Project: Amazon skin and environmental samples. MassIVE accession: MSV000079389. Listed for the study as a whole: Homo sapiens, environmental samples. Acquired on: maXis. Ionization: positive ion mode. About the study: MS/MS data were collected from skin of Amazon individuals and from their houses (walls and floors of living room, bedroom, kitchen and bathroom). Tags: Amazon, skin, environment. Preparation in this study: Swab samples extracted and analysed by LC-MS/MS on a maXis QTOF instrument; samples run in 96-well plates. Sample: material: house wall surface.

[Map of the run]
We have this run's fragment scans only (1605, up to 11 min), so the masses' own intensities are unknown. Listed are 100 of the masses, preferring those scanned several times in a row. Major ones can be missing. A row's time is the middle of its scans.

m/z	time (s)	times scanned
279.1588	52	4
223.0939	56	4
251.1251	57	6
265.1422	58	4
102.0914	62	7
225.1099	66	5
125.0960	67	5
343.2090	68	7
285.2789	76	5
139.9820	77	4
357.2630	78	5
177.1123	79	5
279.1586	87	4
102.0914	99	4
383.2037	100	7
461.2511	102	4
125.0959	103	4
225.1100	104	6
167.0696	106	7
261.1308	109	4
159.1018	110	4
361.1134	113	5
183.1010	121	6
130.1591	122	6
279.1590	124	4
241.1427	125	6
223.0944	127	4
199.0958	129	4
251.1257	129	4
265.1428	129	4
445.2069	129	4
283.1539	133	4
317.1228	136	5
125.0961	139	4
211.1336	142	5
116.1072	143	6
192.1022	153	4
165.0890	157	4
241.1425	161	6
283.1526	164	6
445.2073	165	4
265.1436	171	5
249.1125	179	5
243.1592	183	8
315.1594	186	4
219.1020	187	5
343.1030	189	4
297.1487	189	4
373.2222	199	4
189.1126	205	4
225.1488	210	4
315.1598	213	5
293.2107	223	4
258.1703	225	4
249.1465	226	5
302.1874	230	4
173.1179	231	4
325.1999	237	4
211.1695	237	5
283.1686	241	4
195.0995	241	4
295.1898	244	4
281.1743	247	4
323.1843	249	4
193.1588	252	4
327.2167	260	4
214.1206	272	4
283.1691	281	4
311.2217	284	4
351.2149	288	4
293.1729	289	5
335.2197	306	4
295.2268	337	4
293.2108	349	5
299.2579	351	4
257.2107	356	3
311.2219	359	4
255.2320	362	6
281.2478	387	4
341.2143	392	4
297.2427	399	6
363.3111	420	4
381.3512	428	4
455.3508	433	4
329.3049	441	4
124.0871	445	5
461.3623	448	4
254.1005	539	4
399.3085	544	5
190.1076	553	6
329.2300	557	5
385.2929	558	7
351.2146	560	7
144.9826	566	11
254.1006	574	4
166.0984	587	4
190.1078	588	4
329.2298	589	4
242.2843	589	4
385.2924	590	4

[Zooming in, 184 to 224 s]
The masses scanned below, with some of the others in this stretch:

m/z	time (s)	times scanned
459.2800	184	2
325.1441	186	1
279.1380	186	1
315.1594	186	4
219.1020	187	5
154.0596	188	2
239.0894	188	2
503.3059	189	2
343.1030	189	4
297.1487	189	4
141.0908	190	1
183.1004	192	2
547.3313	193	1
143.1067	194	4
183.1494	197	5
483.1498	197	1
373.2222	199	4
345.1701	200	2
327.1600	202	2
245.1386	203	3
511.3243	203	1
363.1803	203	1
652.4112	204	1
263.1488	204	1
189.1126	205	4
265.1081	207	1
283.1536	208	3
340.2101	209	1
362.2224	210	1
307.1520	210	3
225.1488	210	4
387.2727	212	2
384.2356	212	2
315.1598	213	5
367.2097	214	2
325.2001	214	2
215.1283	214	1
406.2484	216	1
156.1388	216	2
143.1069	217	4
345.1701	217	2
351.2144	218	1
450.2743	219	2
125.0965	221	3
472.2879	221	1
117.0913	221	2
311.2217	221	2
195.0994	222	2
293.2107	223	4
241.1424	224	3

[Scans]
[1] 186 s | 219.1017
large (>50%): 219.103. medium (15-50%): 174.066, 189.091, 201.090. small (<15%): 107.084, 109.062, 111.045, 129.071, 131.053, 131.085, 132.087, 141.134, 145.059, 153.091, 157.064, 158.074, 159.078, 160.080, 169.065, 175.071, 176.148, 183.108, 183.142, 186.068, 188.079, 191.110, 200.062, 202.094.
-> The ion is C13H15O3+.
Fragment ions: 111.045 = C6H7O2+ loss of C7H8O; 131.085 = C10H11+ loss of C3H4O3; 153.091 = C9H13O2+ loss of C4H2O; 157.064 = C11H9O+ loss of C2H6O2; 169.065 = C12H9O+; 186.068 = C12H10O2+•; 189.091 = C12H13O2+ loss of CH2O; 201.090 = C13H13O2+ loss of H2O; 219.103 = C13H15O3+ (precursor)

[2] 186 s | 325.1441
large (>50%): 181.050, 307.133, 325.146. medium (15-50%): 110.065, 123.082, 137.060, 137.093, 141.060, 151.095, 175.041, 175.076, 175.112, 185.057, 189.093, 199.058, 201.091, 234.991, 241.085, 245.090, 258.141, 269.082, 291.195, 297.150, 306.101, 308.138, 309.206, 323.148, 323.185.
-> Ion formula probably C20H21O4+.

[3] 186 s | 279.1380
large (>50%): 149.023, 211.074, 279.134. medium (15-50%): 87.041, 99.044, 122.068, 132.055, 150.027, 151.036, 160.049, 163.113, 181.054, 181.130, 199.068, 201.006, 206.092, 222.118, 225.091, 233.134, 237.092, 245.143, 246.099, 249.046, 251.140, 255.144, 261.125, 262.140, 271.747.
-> Candidate ion formulas, none certain: C11H23N2O4S+, score 0.25. Losses from the precursor: C3H6 to 237.092, C5H8 to 211.074.

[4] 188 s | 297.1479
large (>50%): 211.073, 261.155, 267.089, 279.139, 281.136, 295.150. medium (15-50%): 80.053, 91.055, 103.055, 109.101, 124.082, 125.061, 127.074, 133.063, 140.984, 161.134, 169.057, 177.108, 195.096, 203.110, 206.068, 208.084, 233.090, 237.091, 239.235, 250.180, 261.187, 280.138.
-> The ion is C19H21O3+. This scan alone may not settle the call. Much of the strong signal is not assigned to this ion.

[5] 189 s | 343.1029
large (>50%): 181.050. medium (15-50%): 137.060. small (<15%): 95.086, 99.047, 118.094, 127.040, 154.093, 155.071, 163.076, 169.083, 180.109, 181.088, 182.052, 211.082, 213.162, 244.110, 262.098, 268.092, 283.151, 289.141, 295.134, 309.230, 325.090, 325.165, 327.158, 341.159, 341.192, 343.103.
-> Likely formula C15H18O9 ([M+H]+, ion C15H19O9+).
Fragment ions: 95.086 = C7H11+; 137.060 = C8H9O2+; 155.071 = C8H11O3+ loss of C7H8O6; 163.076 = C10H11O2+ loss of C5H8O7; 181.050 = C9H9O4+ loss of C6H10O5; 211.082 = C7H15O7+ loss of C8H4O2; 325.090 = C15H17O8+ loss of H2O; 343.103 = C15H19O9+ (precursor)

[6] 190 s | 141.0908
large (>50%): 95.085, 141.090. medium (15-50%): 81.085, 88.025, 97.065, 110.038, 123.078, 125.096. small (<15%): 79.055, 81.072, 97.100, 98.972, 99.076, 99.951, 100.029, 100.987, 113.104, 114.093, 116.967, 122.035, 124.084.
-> The ion is C8H13O2+.

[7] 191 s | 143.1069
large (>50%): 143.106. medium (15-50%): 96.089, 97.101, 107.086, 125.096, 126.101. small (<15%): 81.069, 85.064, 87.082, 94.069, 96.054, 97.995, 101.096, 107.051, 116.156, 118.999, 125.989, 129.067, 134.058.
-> The ion is C8H15O2+.
Fragment ions: 85.064 = C5H9O+ loss of C3H6O; 87.082 = C5H11O+ loss of C3H4O; 97.101 = C7H13+ loss of CH2O2; 101.096 = C6H13O+ loss of C2H2O; 107.086 = C8H11+ loss of 2 H2O; 125.096 = C8H13O+ loss of H2O; 143.106 = C8H15O2+ (precursor)
Ranked candidates for C8H14O2 [M+H]+: CCCC1CCCC(=O)O1 (15%); 4,6-dimethyloxepan-2-one, CC1COC(=O)CC(C)C1 (12%); 6,7-dimethyloxepan-2-one, CC1CCCC(=O)OC1C (6%); 7-ethyloxepan-2-one, CCC1CCCCC(=O)O1 (6%); 6-ethyloxepan-2-one, CCC1CCCC(=O)OC1 (4%); other (57%)

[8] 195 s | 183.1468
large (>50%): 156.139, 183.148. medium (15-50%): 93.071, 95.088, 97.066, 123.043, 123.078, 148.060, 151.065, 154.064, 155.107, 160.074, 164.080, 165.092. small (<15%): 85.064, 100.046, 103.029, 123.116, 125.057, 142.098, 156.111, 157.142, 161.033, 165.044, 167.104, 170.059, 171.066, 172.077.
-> No confident match or formula.

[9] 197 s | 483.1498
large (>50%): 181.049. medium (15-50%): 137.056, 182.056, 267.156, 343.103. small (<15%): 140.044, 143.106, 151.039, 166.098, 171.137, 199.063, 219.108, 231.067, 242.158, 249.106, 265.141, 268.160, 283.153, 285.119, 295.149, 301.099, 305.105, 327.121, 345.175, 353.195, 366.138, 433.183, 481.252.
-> The ion is C22H27O12+. This scan alone may not settle the call.

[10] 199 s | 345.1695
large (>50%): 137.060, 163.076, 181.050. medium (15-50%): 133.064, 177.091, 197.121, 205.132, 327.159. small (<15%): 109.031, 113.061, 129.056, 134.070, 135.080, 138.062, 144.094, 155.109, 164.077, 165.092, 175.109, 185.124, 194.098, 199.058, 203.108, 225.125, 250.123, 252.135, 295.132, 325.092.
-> The ion is C20H25O5+.
Fragment ions: 133.064 = C9H9O+; 135.080 = C9H11O+; 137.060 = C8H9O2+; 163.076 = C10H11O2+ loss of C10H14O3; 165.092 = C10H13O2+ loss of C10H12O3; 177.091 = C11H13O2+ loss of C9H12O3; 181.050 = C9H9O4+ loss of C11H16O; 295.132 = C19H19O3+; 327.159 = C20H23O4+ loss of H2O

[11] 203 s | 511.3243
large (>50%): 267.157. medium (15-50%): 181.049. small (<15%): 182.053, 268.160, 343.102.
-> The ion is C26H48NaO8+.
Fragment ions: 181.049 = C9H9O4+

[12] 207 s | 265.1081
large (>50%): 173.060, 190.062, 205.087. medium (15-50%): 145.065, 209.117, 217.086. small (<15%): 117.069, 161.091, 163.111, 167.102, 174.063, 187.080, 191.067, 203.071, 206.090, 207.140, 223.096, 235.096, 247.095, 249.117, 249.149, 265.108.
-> The ion is C14H17O5+.
Fragment ions: 117.069 = C9H9+ loss of C5H8O5; 145.065 = C10H9O+ loss of C4H8O4; 163.111 = C11H15O+ loss of C3H2O4; 173.060 = C11H9O2+ loss of C3H8O3; 190.062 = C11H10O3+•; 203.071 = C12H11O3+ loss of C2H6O2; 205.087 = C12H13O3+ loss of C2H4O2; 209.117 = C12H17O3+ loss of C2O2; 217.086 = C13H13O3+ loss of CH4O2; 223.096 = C12H15O4+ loss of C2H2O; 235.096 = C13H15O4+ loss of CH2O; 247.095 = C14H15O4+ loss of H2O; 265.108 = C14H17O5+ (precursor)

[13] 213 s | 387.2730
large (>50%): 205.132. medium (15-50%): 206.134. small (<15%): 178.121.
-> The ion is C20H36N4NaO2+.

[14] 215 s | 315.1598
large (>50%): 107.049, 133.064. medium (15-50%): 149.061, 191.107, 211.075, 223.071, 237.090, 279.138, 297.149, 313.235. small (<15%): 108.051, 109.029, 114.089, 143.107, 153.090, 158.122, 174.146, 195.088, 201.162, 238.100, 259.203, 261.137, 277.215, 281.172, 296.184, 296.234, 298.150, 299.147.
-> The ion is C19H23O4+.
Fragment ions: 107.049 = C7H7O+; 109.029 = C6H5O2+; 133.064 = C9H9O+ loss of C10H14O3; 143.107 = C8H15O2+ loss of C11H8O2; 153.090 = C9H13O2+ loss of C10H10O2; 191.107 = C12H15O2+ loss of C7H8O2; 211.075 = C14H11O2+ loss of C5H12O2; 237.090 = C16H13O2+; 238.100 = C16H14O2+•; 279.138 = C19H19O2+ loss of 2 H2O; 297.149 = C19H21O3+ loss of H2O

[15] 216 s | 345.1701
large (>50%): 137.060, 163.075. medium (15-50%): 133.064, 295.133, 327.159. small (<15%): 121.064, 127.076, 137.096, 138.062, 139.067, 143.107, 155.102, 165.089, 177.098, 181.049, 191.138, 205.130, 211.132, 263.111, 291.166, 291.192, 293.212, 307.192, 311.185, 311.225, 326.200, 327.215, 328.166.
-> The ion is C20H25O5+.
Fragment ions: 127.076 = C7H11O2+; 137.060 = C8H9O2+; 137.096 = C9H13O+; 143.107 = C8H15O2+; 163.075 = C10H11O2+ loss of C10H14O3; 181.049 = C9H9O4+ loss of C11H16O; 211.132 = C12H19O3+ loss of C8H6O2; 295.133 = C19H19O3+; 327.159 = C20H23O4+ loss of H2O; 328.166 = C20H24O4+•
Ranked candidates: Secoisolariciresinol, COc1cc(CC(CO)C(CO)Cc2ccc(O)c(OC)c2)ccc1O as [M+H-H2O]+ (6%); 3,4-Divanillyltetrahydrofuran, COc1cc(CC2COCC2Cc2ccc(O)c(OC)c2)ccc1O as [M+H]+ (5%); other (89%)

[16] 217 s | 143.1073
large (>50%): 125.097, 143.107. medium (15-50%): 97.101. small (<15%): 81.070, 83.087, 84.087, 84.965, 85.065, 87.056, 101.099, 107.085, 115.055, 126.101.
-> Likely formula C8H14O2 ([M+H]+, ion C8H15O2+). Likely class: Lactones.
Fragment ions: 81.070 = C6H9+ loss of C2H6O2; 85.065 = C5H9O+ loss of C3H6O; 97.101 = C7H13+ loss of CH2O2; 107.085 = C8H11+ loss of 2 H2O; 125.097 = C8H13O+ loss of H2O; 143.107 = C8H15O2+ (precursor)
Ranked candidates for C8H14O2 [M+H]+: CCCC1CCCC(=O)O1 (38%); gamma-Octanolactone, CCCCC1CCC(=O)O1 (12%); other (50%)

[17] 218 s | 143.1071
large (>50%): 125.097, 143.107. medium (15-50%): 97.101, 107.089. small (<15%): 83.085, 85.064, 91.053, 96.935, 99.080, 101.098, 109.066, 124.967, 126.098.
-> Likely formula C8H14O2 ([M+H]+, ion C8H15O2+).
Fragment ions: 83.085 = C6H11+ loss of C2H4O2; 85.064 = C5H9O+ loss of C3H6O; 91.053 = C7H7+; 97.101 = C7H13+ loss of CH2O2; 99.080 = C6H11O+ loss of C2H4O; 125.097 = C8H13O+ loss of H2O; 143.107 = C8H15O2+ (precursor)
Ranked candidates for C8H14O2 [M+H]+: CCCC1CCCC(=O)O1 (38%); gamma-Octanolactone, CCCCC1CCC(=O)O1 (12%); other (50%)

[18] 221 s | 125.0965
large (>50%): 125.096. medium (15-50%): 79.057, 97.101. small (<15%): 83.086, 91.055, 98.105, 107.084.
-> The ion is C8H13O+.
Fragment ions: 83.086 = C6H11+ loss of C2H2O; 91.055 = C7H7+; 97.101 = C7H13+ loss of CO; 125.096 = C8H13O+ (precursor)

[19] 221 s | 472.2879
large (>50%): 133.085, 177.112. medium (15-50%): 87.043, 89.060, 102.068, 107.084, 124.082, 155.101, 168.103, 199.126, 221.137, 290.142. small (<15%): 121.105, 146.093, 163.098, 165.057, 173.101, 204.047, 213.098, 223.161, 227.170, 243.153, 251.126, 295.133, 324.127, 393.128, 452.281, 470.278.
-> Losses from the precursor: HF to 452.281. Low-mass fragments fit 89.060 C4H9O2+, 87.043 C4H7O2+. Commonly read as 89.060 (polyethylene glycol unit), though other structures fit.

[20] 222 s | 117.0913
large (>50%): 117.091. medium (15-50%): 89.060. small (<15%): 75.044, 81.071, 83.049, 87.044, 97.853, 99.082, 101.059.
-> Likely formula C6H12O2 ([M+H]+, ion C6H13O2+). Likely class: Fatty Acyls.
Fragment ions: 75.044 = C3H7O2+ loss of C3H6; 81.071 = C6H9+ loss of 2 H2O; 83.049 = C5H7O+; 87.044 = C4H7O2+ loss of C2H6; 89.060 = C4H9O2+ loss of C2H4; 101.059 = C5H9O2+ loss of CH4; 117.091 = C6H13O2+ (precursor)
Ranked candidates for C6H12O2 [M+H]+: hexanoate, CCCCCC(=O)O (37%); 4-Methylvaleric acid, CC(C)CCC(=O)O (7%); 2-Methylvaleric Acid, CCCC(C)C(=O)O (4%); 2,2-dimethylbutyric acid, CCC(C)(C)C(=O)O (3%); 2-ethylbutyric acid, CCC(CC)C(=O)O (3%); other (46%)

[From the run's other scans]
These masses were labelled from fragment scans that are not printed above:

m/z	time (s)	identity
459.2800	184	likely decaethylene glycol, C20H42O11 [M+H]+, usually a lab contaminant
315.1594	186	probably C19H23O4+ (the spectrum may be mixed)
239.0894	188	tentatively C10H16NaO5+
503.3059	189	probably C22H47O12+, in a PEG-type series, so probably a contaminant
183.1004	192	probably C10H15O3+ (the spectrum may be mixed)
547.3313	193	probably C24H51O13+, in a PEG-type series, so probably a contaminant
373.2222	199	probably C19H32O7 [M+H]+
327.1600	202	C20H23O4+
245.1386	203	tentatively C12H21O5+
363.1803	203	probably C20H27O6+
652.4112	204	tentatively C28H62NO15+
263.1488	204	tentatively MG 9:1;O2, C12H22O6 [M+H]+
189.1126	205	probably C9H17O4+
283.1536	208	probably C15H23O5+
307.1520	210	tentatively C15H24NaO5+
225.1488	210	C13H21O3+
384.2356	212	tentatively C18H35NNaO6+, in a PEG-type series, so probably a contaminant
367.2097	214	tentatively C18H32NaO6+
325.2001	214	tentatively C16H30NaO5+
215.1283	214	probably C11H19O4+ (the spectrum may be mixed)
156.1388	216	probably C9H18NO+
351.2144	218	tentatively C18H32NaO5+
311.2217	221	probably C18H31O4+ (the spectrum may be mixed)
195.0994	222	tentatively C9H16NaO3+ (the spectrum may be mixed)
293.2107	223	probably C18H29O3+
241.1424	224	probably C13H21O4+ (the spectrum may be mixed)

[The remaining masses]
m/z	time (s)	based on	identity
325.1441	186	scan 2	tentatively C20H21O4+
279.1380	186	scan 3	unknown
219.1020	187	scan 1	C13H15O3+
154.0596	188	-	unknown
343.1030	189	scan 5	probably C15H18O9 [M+H]+
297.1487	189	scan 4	probably C19H21O3+ (the spectrum may be mixed)
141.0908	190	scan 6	probably C8H13O2+
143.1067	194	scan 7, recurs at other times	C8H15O2+ (perhaps background, or a peak's tail)
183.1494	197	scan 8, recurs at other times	unknown (perhaps background, or a peak's tail)
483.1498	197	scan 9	probably C22H27O12+
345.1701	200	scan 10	C20H25O5+
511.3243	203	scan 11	C26H48NaO8+
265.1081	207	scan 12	C14H17O5+
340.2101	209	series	probably a PEG-type polymer or detergent, in a series 44.026 Da apart in neutral mass
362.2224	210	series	probably a PEG-type polymer or detergent, in a series 44.026 Da apart in neutral mass
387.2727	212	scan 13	C20H36N4NaO2+
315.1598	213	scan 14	C19H23O4+
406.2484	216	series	probably a PEG-type polymer or detergent, in a series 44.026 Da apart in neutral mass
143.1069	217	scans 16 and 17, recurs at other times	probably C8H14O2 [M+H]+ (perhaps background, or a peak's tail)
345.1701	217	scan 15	C20H25O5+
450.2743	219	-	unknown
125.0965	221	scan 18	C8H13O+
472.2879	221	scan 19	unknown
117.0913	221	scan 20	probably C6H12O2 [M+H]+